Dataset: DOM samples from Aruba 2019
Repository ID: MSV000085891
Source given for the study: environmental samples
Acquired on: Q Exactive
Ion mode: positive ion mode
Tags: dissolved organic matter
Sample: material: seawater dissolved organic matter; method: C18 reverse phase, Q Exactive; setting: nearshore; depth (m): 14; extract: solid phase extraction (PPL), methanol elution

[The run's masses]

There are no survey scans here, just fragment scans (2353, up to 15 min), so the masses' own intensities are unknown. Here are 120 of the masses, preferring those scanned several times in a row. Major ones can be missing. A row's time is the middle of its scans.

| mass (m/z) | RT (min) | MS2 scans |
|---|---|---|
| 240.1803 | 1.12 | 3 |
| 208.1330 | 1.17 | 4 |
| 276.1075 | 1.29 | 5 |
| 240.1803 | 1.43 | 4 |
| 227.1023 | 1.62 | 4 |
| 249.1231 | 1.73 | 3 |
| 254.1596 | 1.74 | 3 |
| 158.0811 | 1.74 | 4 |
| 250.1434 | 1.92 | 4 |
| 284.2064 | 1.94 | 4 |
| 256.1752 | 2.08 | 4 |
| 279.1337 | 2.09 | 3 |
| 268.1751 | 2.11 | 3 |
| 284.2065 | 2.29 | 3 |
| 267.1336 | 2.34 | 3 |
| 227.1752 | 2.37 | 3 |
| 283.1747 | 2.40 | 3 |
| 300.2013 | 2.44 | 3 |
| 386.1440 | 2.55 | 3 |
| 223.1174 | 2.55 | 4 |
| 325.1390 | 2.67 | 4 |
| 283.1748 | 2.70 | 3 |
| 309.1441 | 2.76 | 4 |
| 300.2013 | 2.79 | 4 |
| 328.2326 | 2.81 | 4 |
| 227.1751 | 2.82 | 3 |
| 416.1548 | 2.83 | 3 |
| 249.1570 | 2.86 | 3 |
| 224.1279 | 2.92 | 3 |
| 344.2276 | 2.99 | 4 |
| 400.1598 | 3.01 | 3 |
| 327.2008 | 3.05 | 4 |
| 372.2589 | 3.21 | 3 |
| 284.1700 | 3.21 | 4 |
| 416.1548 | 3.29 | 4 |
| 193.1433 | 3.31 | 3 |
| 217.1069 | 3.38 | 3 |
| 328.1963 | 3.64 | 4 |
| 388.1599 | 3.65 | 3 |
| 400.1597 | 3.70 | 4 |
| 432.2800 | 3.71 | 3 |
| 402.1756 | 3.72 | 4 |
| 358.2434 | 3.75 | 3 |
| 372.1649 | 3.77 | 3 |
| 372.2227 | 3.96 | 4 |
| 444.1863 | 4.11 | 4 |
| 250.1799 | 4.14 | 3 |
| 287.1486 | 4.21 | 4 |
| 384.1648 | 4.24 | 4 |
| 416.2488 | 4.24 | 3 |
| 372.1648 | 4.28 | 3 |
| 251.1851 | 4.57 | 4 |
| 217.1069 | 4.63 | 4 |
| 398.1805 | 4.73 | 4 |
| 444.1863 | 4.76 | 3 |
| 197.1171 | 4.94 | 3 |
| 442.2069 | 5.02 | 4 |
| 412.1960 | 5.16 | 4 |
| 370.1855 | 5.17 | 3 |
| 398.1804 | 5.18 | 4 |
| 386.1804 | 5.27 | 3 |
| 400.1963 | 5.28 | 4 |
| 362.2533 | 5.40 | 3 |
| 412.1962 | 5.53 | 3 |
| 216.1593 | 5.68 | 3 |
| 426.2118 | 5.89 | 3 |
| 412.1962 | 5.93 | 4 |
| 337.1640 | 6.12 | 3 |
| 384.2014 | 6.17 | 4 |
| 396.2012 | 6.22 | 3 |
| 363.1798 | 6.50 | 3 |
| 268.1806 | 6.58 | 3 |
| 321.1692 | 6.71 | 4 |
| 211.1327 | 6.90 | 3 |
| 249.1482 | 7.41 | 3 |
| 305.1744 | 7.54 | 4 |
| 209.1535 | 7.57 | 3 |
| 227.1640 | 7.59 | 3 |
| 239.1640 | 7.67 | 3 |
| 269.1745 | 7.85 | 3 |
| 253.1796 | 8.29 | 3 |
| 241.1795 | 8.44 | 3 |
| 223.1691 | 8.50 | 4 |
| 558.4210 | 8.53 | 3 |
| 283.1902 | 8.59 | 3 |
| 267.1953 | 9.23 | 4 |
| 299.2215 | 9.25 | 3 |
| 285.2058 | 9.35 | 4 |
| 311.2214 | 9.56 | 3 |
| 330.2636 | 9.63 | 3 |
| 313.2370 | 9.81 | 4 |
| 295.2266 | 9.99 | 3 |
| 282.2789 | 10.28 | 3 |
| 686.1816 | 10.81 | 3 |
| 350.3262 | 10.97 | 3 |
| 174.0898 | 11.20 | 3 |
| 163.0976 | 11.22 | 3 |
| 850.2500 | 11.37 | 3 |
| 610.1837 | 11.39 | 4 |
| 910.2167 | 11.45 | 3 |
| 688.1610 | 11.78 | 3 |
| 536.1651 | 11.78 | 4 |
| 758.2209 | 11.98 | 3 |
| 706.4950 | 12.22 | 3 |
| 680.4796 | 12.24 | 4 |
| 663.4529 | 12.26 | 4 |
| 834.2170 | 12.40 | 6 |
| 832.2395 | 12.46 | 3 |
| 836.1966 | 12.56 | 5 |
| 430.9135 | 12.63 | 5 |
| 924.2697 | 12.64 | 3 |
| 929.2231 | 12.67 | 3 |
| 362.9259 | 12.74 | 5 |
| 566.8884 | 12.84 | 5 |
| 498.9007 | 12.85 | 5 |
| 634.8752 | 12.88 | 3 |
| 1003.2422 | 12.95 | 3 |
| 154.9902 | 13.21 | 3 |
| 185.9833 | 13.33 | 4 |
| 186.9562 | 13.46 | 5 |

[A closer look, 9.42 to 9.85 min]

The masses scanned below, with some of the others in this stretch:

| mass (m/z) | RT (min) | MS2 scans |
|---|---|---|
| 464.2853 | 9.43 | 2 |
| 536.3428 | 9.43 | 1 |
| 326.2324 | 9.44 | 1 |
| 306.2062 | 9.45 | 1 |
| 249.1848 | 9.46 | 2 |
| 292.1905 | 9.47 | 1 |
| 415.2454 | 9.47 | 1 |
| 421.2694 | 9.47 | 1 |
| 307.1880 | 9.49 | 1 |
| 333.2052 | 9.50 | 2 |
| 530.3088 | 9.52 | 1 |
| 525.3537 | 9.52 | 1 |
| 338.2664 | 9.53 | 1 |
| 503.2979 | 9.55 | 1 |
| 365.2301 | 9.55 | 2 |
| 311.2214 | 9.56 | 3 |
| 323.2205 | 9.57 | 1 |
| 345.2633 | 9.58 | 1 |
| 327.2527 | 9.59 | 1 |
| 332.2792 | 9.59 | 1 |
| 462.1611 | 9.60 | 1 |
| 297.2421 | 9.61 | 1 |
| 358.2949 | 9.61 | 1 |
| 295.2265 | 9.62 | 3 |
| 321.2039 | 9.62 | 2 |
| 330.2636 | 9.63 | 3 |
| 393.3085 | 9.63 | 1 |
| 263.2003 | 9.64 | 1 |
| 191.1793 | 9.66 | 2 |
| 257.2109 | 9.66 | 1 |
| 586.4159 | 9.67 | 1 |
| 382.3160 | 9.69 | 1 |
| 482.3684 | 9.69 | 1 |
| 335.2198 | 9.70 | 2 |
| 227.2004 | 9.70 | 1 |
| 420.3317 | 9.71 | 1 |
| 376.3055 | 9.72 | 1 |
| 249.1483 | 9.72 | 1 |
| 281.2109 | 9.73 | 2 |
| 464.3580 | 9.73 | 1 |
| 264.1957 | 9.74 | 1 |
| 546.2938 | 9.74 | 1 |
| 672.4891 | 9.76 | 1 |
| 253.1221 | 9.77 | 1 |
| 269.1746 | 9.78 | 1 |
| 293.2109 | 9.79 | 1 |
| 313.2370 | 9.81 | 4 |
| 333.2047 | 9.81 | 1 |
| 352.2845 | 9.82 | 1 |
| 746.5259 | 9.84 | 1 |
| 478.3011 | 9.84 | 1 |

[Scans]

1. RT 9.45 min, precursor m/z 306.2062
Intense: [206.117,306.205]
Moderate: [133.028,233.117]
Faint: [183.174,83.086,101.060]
The ion is C18H28NO3+.
Assigned peaks:
- m/z 83.086 C6H11+
- m/z 133.028 C8H5O2+
- m/z 183.174 C12H23O+
- m/z 206.117 C12H16NO2+
- m/z 233.117 C14H17O3+ (loss of C4H11N)
- m/z 306.205 precursor

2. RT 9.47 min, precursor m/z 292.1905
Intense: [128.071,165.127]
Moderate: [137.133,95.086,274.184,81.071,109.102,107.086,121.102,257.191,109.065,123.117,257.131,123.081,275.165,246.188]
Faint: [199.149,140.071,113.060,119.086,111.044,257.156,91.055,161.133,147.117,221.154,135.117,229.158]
The ion is C17H26NO3+.
Assigned peaks:
- m/z 81.071 C6H9+
- m/z 91.055 C7H7+
- m/z 95.086 C7H11+
- m/z 107.086 C8H11+
- m/z 109.065 C7H9O+
- m/z 109.102 C8H13+
- m/z 111.044 C6H7O2+
- m/z 113.060 C6H9O2+
- m/z 119.086 C9H11+
- m/z 121.102 C9H13+
- m/z 123.081 C8H11O+
- m/z 123.117 C9H15+
- m/z 128.071 C6H10NO2+
- m/z 135.117 C10H15+
- m/z 137.133 C10H17+
- m/z 140.071 C7H10NO2+
- m/z 147.117 C11H15+
- m/z 161.133 C12H17+
- m/z 165.127 C11H17O+
- m/z 199.149 C15H19+ (loss of C2H7NO3)
- m/z 221.154 C14H21O2+ (loss of C3H5NO)
- m/z 275.165 C17H23O3+ (loss of NH3)

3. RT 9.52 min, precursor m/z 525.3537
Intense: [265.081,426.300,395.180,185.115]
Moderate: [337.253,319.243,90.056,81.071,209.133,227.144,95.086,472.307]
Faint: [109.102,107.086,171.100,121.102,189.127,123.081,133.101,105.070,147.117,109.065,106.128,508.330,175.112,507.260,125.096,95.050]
Best ion formula, uncertain: C28H49N2O7+.

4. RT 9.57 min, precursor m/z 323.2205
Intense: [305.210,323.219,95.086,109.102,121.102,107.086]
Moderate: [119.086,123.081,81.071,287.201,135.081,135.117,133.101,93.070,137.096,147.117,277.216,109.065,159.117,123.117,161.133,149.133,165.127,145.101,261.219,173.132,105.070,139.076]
Mass differences fit H2O to 305.210, 2 H2O to 287.201, CH2O2 to 277.216. By mass alone: 165.127 C11H17O+, 161.133 C12H17+, 159.117 C12H15+, 149.133 C11H17+, 147.117 C11H15+, 145.101 C11H13+, 137.096 C9H13O+, 135.117 C10H15+, 135.081 C9H11O+, 133.101 C10H13+, 123.117 C9H15+, 123.081 C8H11O+, 121.102 C9H13+, 119.086 C9H11+, 109.102 C8H13+, 109.065 C7H9O+, 107.086 C8H11+, 105.070 C8H9+, 95.086 C7H11+, 93.070 C7H9+, 81.071 C6H9+. No confident formula. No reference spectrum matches.

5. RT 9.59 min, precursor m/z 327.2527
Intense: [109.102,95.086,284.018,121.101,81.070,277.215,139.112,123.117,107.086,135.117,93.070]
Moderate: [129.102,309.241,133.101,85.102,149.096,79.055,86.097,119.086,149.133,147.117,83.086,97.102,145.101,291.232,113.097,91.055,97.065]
Mass differences fit 2 H2O to 291.232. By mass alone: 149.133 C11H17+, 139.112 C9H15O+, 135.117 C10H15+, 123.117 C9H15+, 121.101 C9H13+, 119.086 C9H11+, 113.097 C7H13O+, 109.102 C8H13+, 107.086 C8H11+, 97.102 C7H13+, 97.065 C6H9O+, 95.086 C7H11+, 93.070 C7H9+, 91.055 C7H7+, 86.097 C5H12N+, 85.102 C6H13+, 83.086 C6H11+, 81.070 C6H9+, 79.055 C6H7+. No confident formula. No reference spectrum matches.

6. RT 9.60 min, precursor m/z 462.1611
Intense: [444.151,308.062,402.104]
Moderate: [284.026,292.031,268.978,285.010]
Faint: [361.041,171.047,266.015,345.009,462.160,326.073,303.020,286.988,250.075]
The ion is best explained as C19H28NO12+.
Assigned peaks:
- m/z 266.015 C7H8NO10+
- m/z 284.026 C7H10NO11+
- m/z 285.010 C7H9O12+
- m/z 292.031 C9H10NO10+
- m/z 308.062 C10H14NO10+
- m/z 361.041 C13H13O12+
- m/z 402.104 C16H20NO11+ (loss of C3H8O)
- m/z 444.151 C19H26NO11+ (loss of H2O)
- m/z 462.160 precursor

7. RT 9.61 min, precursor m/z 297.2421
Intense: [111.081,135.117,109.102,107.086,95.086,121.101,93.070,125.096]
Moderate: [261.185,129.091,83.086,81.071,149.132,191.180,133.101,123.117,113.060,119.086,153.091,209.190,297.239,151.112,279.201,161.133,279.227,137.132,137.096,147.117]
The ion is C18H33O3+.
Assigned peaks:
- m/z 81.071 C6H9+
- m/z 83.086 C6H11+
- m/z 93.070 C7H9+
- m/z 95.086 C7H11+
- m/z 107.086 C8H11+
- m/z 109.102 C8H13+
- m/z 111.081 C7H11O+
- m/z 113.060 C6H9O2+
- m/z 119.086 C9H11+
- m/z 121.101 C9H13+
- m/z 123.117 C9H15+
- m/z 125.096 C8H13O+
- m/z 129.091 C7H13O2+
- m/z 133.101 C10H13+
- m/z 135.117 C10H15+
- m/z 137.096 C9H13O+
- m/z 137.132 C10H17+
- m/z 147.117 C11H15+
- m/z 149.132 C11H17+
- m/z 151.112 C10H15O+
- m/z 153.091 C9H13O2+
- m/z 161.133 C12H17+
- m/z 191.180 C14H23+
- m/z 209.190 C14H25O+ (loss of C4H8O2)

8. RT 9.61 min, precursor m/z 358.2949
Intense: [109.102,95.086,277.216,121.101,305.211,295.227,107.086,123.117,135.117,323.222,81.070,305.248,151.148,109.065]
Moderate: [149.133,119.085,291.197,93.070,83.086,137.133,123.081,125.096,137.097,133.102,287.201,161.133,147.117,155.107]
The ion is C20H40NO4+.
Assigned peaks:
- m/z 81.070 C6H9+
- m/z 83.086 C6H11+
- m/z 93.070 C7H9+
- m/z 95.086 C7H11+
- m/z 107.086 C8H11+
- m/z 109.065 C7H9O+
- m/z 109.102 C8H13+
- m/z 119.085 C9H11+
- m/z 121.101 C9H13+
- m/z 123.081 C8H11O+
- m/z 123.117 C9H15+
- m/z 125.096 C8H13O+
- m/z 133.102 C10H13+
- m/z 135.117 C10H15+
- m/z 137.097 C9H13O+
- m/z 137.133 C10H17+
- m/z 147.117 C11H15+
- m/z 149.133 C11H17+
- m/z 151.148 C11H19+
- m/z 155.107 C9H15O2+
- m/z 161.133 C12H17+
- m/z 277.216 C18H29O2+
- m/z 295.227 C18H31O3+
- m/z 305.248 C20H33O2+ (loss of 2 H2O + NH3)

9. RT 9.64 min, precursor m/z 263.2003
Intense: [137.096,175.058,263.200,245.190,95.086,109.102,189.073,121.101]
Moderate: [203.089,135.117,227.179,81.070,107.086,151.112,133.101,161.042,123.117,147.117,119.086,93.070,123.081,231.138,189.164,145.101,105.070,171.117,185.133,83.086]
The ion is C17H27O2+.
Assigned peaks:
- m/z 81.070 C6H9+
- m/z 83.086 C6H11+
- m/z 93.070 C7H9+
- m/z 95.086 C7H11+
- m/z 105.070 C8H9+
- m/z 107.086 C8H11+
- m/z 109.102 C8H13+
- m/z 119.086 C9H11+
- m/z 121.101 C9H13+
- m/z 123.081 C8H11O+
- m/z 123.117 C9H15+
- m/z 133.101 C10H13+
- m/z 135.117 C10H15+
- m/z 137.096 C9H13O+
- m/z 145.101 C11H13+
- m/z 147.117 C11H15+
- m/z 151.112 C10H15O+
- m/z 185.133 C14H17+
- m/z 189.164 C14H21+ (loss of C3H6O2)
- m/z 227.179 C17H23+ (loss of 2 H2O)
- m/z 245.190 C17H25O+ (loss of H2O)
- m/z 263.200 precursor

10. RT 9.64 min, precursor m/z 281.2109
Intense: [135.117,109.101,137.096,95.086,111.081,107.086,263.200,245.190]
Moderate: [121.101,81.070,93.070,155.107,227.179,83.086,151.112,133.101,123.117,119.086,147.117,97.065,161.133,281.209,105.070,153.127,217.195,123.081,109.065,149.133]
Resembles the [M+H-2H2O]+ spectrum of FA 18:2;O3 (m/z 293.2111); the precursor differs by -C. Ion formula C17H29O3+. Treat the relationship as a lead only.
Assigned peaks:
- m/z 81.070 C6H9+
- m/z 83.086 C6H11+
- m/z 93.070 C7H9+
- m/z 95.086 C7H11+
- m/z 97.065 C6H9O+
- m/z 105.070 C8H9+
- m/z 107.086 C8H11+
- m/z 109.065 C7H9O+
- m/z 109.101 C8H13+
- m/z 111.081 C7H11O+
- m/z 119.086 C9H11+
- m/z 121.101 C9H13+
- m/z 123.081 C8H11O+
- m/z 123.117 C9H15+
- m/z 133.101 C10H13+
- m/z 135.117 C10H15+
- m/z 137.096 C9H13O+
- m/z 147.117 C11H15+
- m/z 149.133 C11H17+
- m/z 151.112 C10H15O+
- m/z 161.133 C12H17+
- m/z 217.195 C16H25+ (loss of CH2O2 + H2O)
- m/z 227.179 C17H23+ (loss of 3 H2O)
- m/z 245.190 C17H25O+ (loss of 2 H2O)
- m/z 263.200 C17H27O2+ (loss of H2O)
- m/z 281.209 precursor

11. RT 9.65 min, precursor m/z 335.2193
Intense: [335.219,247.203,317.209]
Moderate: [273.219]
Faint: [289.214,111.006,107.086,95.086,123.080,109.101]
Likely formula C18H32O4 ([M+Na]+, ion C18H32NaO4+).
Assigned peaks:
- m/z 111.006 C3H4NaO3+
- m/z 247.203 C15H28NaO+ (loss of C3H4O3)
- m/z 273.219 C17H30NaO+ (loss of CH2O3)
- m/z 289.214 C17H30NaO2+ (loss of CH2O2)
- m/z 317.209 C18H30NaO3+ (loss of H2O)
- m/z 335.219 precursor

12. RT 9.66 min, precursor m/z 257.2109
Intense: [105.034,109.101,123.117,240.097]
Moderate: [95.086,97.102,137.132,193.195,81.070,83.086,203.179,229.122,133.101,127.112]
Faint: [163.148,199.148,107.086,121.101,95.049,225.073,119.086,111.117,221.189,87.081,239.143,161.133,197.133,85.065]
The ion is C15H29O3+.
Assigned peaks:
- m/z 81.070 C6H9+
- m/z 83.086 C6H11+
- m/z 87.081 C5H11O+
- m/z 95.049 C6H7O+
- m/z 95.086 C7H11+
- m/z 97.102 C7H13+
- m/z 107.086 C8H11+
- m/z 109.101 C8H13+
- m/z 111.117 C8H15+
- m/z 119.086 C9H11+
- m/z 121.101 C9H13+
- m/z 123.117 C9H15+
- m/z 127.112 C8H15O+
- m/z 133.101 C10H13+
- m/z 137.132 C10H17+
- m/z 163.148 C12H19+
- m/z 193.195 C14H25+ (loss of CH2O2 + H2O)
- m/z 203.179 C15H23+ (loss of 3 H2O)
- m/z 221.189 C15H25O+ (loss of 2 H2O)

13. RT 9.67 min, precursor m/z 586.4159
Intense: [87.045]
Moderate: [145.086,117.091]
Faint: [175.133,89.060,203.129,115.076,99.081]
Likely formula C28H56O11 ([M+NH4]+, ion C28H60NO11+).
Assigned peaks:
- m/z 87.045 C4H7O2+
- m/z 89.060 C4H9O2+
- m/z 117.091 C6H13O2+
- m/z 145.086 C7H13O3+
- m/z 175.133 C9H19O3+

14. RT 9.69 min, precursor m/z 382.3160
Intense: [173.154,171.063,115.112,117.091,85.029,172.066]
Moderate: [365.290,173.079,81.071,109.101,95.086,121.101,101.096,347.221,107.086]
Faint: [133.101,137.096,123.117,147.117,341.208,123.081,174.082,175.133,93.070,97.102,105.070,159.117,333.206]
Likely formula C19H40O6 ([M+NH4]+, ion C19H44NO6+). Class: Organooxygen compounds.
Assigned peaks:
- m/z 81.071 C6H9+
- m/z 85.029 C4H5O2+
- m/z 93.070 C7H9+
- m/z 95.086 C7H11+
- m/z 97.102 C7H13+
- m/z 101.096 C6H13O+
- m/z 105.070 C8H9+
- m/z 107.086 C8H11+
- m/z 109.101 C8H13+
- m/z 115.112 C7H15O+
- m/z 117.091 C6H13O2+
- m/z 121.101 C9H13+
- m/z 123.081 C8H11O+
- m/z 123.117 C9H15+
- m/z 133.101 C10H13+
- m/z 137.096 C9H13O+
- m/z 147.117 C11H15+
- m/z 159.117 C12H15+
- m/z 173.154 C10H21O2+
- m/z 175.133 C9H19O3+
- m/z 365.290 C19H41O6+ (loss of NH3)

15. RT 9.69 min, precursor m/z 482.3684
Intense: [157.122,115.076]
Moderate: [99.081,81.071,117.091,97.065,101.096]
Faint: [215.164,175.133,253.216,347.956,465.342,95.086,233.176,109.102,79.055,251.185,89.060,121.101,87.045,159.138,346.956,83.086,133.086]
Likely formula C24H48O8 ([M+NH4]+, ion C24H52NO8+).
Assigned peaks:
- m/z 81.071 C6H9+
- m/z 97.065 C6H9O+
- m/z 99.081 C6H11O+
- m/z 101.096 C6H13O+
- m/z 115.076 C6H11O2+
- m/z 117.091 C6H13O2+
- m/z 157.122 C9H17O2+
- m/z 175.133 C9H19O3+
- m/z 215.164 C12H23O3+
- m/z 253.216 C16H29O2+
- m/z 465.342 C24H49O8+ (loss of NH3)

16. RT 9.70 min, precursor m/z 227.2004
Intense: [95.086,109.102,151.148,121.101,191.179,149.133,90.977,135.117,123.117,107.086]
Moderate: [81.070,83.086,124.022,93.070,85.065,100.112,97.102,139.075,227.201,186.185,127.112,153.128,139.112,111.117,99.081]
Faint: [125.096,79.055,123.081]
The ion is C14H27O2+.
Assigned peaks:
- m/z 79.055 C6H7+
- m/z 81.070 C6H9+
- m/z 83.086 C6H11+
- m/z 85.065 C5H9O+
- m/z 93.070 C7H9+
- m/z 95.086 C7H11+
- m/z 97.102 C7H13+
- m/z 99.081 C6H11O+
- m/z 107.086 C8H11+
- m/z 109.102 C8H13+
- m/z 111.117 C8H15+
- m/z 121.101 C9H13+
- m/z 123.081 C8H11O+
- m/z 123.117 C9H15+
- m/z 125.096 C8H13O+
- m/z 127.112 C8H15O+
- m/z 139.112 C9H15O+ (loss of C5H12O)
- m/z 149.133 C11H17+
- m/z 151.148 C11H19+ (loss of C3H8O2)
- m/z 153.128 C10H17O+ (loss of C4H10O)
- m/z 191.179 C14H23+ (loss of 2 H2O)
- m/z 227.201 precursor

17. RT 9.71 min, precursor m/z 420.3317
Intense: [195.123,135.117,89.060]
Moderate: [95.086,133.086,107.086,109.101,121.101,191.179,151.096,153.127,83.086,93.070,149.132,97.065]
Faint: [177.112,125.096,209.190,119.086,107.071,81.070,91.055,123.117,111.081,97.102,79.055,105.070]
Likely formula C22H42O6 ([M+NH4]+, ion C22H46NO6+).
Assigned peaks:
- m/z 83.086 C6H11+
- m/z 93.070 C7H9+
- m/z 95.086 C7H11+
- m/z 97.065 C6H9O+
- m/z 107.071 C4H11O3+
- m/z 107.086 C8H11+
- m/z 109.101 C8H13+
- m/z 119.086 C9H11+
- m/z 121.101 C9H13+
- m/z 125.096 C8H13O+
- m/z 135.117 C10H15+
- m/z 149.132 C11H17+
- m/z 151.096 C6H15O4+
- m/z 153.127 C10H17O+
- m/z 191.179 C14H23+
- m/z 195.123 C8H19O5+
- m/z 209.190 C14H25O+

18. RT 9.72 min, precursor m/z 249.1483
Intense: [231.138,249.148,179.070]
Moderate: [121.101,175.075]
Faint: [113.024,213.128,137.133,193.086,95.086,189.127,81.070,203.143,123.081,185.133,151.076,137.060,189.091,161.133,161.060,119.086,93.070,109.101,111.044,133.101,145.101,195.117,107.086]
Likely formula C15H20O3 ([M+H]+, ion C15H21O3+).
Assigned peaks:
- m/z 81.070 C6H9+
- m/z 95.086 C7H11+
- m/z 113.024 C5H5O3+
- m/z 121.101 C9H13+
- m/z 137.133 C10H17+
- m/z 175.075 C11H11O2+ (loss of C4H10O)
- m/z 179.070 C10H11O3+ (loss of C5H10)
- m/z 189.127 C13H17O+ (loss of C2H4O2)
- m/z 193.086 C11H13O3+ (loss of C4H8)
- m/z 203.143 C14H19O+ (loss of CH2O2)
- m/z 213.128 C15H17O+ (loss of 2 H2O)
- m/z 231.138 C15H19O2+ (loss of H2O)
- m/z 249.148 precursor

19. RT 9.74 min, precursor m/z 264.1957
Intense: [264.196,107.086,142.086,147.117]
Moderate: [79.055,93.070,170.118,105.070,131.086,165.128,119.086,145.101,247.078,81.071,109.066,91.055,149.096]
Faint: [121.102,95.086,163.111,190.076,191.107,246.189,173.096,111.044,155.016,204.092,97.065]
The ion is C16H26NO2+.
Assigned peaks:
- m/z 79.055 C6H7+
- m/z 81.071 C6H9+
- m/z 91.055 C7H7+
- m/z 93.070 C7H9+
- m/z 95.086 C7H11+
- m/z 97.065 C6H9O+
- m/z 105.070 C8H9+
- m/z 107.086 C8H11+
- m/z 109.066 C7H9O+
- m/z 111.044 C6H7O2+
- m/z 119.086 C9H11+
- m/z 121.102 C9H13+
- m/z 131.086 C10H11+
- m/z 142.086 C7H12NO2+
- m/z 145.101 C11H13+
- m/z 147.117 C11H15+
- m/z 149.096 C10H13O+
- m/z 163.111 C11H15O+
- m/z 165.128 C11H17O+ (loss of C5H9NO)
- m/z 170.118 C9H16NO2+ (loss of C7H10)
- m/z 191.107 C12H15O2+ (loss of C4H11N)
- m/z 264.196 precursor

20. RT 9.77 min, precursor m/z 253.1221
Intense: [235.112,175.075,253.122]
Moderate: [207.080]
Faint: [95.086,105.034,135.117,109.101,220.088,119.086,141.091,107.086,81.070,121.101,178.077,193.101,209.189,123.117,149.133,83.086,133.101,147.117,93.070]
Likely formula C17H16O2 ([M+H]+, ion C17H17O2+).
Assigned peaks:
- m/z 95.086 C7H11+
- m/z 105.034 C7H5O+
- m/z 119.086 C9H11+
- m/z 175.075 C11H11O2+ (loss of C6H6)
- m/z 207.080 C15H11O+ (loss of C2H6O)
- m/z 235.112 C17H15O+ (loss of H2O)
- m/z 253.122 precursor

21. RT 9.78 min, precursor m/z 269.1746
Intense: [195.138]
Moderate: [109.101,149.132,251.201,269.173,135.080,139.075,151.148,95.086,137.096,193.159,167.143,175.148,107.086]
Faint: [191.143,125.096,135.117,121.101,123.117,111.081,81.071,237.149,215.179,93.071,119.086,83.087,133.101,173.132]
Likely formula C15H24O4 ([M+H]+, ion C15H25O4+).
Assigned peaks:
- m/z 95.086 C7H11+
- m/z 107.086 C8H11+
- m/z 109.101 C8H13+
- m/z 111.081 C7H11O+
- m/z 121.101 C9H13+
- m/z 123.117 C9H15+
- m/z 125.096 C8H13O+
- m/z 135.080 C9H11O+
- m/z 135.117 C10H15+
- m/z 137.096 C9H13O+
- m/z 139.075 C8H11O2+
- m/z 149.132 C11H17+
- m/z 151.148 C11H19+
- m/z 167.143 C11H19O+
- m/z 175.148 C13H19+ (loss of C2H6O4)
- m/z 191.143 C13H19O+ (loss of C2H6O3)
- m/z 193.159 C13H21O+ (loss of C2H4O3)
- m/z 195.138 C12H19O2+ (loss of C3H6O2)
- m/z 237.149 C14H21O3+ (loss of CH4O)
- m/z 269.173 precursor

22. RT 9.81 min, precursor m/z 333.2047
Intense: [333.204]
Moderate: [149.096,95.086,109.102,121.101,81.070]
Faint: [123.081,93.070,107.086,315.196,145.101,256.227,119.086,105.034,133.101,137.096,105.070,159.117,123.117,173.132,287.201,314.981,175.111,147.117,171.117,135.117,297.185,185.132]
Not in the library, but it fragments like 7-ethenyl-1,4a,7-trimethyl-6-oxo-2,3,4,8,8a,9,10,10a-octahydrophenanthrene-1-carboxylic acid (C=CC1(C)CC2CCC3C(C)(C(=O)O)CCCC3(C)C2=CC1=O) offset by +15.9949 = +O. Formula C20H28O4, [M+H]+. Treat the relationship as a lead only.
Assigned peaks:
- m/z 81.070 C6H9+
- m/z 93.070 C7H9+
- m/z 95.086 C7H11+
- m/z 105.070 C8H9+
- m/z 107.086 C8H11+
- m/z 109.102 C8H13+
- m/z 119.086 C9H11+
- m/z 121.101 C9H13+
- m/z 123.081 C8H11O+
- m/z 123.117 C9H15+
- m/z 133.101 C10H13+
- m/z 135.117 C10H15+
- m/z 137.096 C9H13O+
- m/z 145.101 C11H13+
- m/z 147.117 C11H15+
- m/z 149.096 C10H13O+
- m/z 159.117 C12H15+
- m/z 171.117 C13H15+
- m/z 173.132 C13H17+
- m/z 175.111 C12H15O+
- m/z 287.201 C19H27O2+ (loss of CH2O2)
- m/z 333.204 precursor

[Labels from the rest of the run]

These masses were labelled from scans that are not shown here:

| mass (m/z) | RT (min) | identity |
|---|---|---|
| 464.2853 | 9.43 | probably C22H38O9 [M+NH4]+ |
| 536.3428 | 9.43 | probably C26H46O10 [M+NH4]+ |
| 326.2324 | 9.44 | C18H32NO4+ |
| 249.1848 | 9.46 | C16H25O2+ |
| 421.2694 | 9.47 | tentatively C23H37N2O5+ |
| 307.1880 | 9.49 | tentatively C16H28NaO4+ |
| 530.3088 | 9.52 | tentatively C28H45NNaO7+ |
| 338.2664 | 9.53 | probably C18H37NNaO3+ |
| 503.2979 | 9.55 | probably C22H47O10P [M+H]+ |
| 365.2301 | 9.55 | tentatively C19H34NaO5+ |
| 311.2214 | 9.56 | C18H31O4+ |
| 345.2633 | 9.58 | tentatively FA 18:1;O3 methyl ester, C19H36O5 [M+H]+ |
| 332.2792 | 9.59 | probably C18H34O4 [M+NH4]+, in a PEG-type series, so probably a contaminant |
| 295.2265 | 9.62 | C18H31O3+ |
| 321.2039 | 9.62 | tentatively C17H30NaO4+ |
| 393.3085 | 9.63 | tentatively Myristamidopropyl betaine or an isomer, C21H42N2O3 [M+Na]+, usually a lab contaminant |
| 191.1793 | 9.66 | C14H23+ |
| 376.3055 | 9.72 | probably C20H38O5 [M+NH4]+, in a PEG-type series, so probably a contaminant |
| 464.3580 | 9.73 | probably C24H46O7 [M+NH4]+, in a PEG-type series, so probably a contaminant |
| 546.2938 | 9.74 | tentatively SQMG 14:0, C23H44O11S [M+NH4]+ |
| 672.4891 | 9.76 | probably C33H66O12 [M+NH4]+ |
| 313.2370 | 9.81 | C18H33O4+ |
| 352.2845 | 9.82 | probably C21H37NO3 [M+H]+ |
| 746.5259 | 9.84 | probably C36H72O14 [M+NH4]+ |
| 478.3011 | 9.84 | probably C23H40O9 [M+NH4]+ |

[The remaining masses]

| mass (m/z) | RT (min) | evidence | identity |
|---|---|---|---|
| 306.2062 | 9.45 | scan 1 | C18H28NO3+ |
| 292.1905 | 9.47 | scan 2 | C17H26NO3+ |
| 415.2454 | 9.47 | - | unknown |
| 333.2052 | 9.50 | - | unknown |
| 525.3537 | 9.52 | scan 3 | tentatively C28H49N2O7+ |
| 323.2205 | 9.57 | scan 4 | unknown |
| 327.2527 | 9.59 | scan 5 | unknown |
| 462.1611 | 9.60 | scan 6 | C19H28NO12+ |
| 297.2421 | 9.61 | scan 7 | C18H33O3+ |
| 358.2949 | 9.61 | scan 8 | C20H40NO4+ |
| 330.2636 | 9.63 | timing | probably [M+NH4]+ of the molecule that gives 335.2198 (C18H32O4) |
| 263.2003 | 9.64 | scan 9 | C17H27O2+ |
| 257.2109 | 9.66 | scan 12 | C15H29O3+ |
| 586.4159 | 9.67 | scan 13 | probably C28H56O11 [M+NH4]+ |
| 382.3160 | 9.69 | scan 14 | probably C19H40O6 [M+NH4]+ |
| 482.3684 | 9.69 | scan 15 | probably C24H48O8 [M+NH4]+ |
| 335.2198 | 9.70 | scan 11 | probably C18H32O4 [M+Na]+ |
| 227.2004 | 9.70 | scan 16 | C14H27O2+ |
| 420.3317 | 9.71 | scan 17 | probably C22H42O6 [M+NH4]+, in a PEG-type series, so probably a contaminant |
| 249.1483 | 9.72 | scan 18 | probably C15H20O3 [M+H]+ |
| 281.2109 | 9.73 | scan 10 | C17H29O3+ |
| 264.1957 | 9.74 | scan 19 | C16H26NO2+ |
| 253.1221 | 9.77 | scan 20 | probably C17H16O2 [M+H]+ |
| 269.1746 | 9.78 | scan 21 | probably C15H24O4 [M+H]+ |
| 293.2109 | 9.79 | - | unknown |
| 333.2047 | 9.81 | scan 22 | probably C20H28O4 [M+H]+ |

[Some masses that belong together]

- At 9.70 min, 2 masses probably come from one molecule, C18H32O4: 335.2198 [M+Na]+ and 330.2636 [M+NH4]+.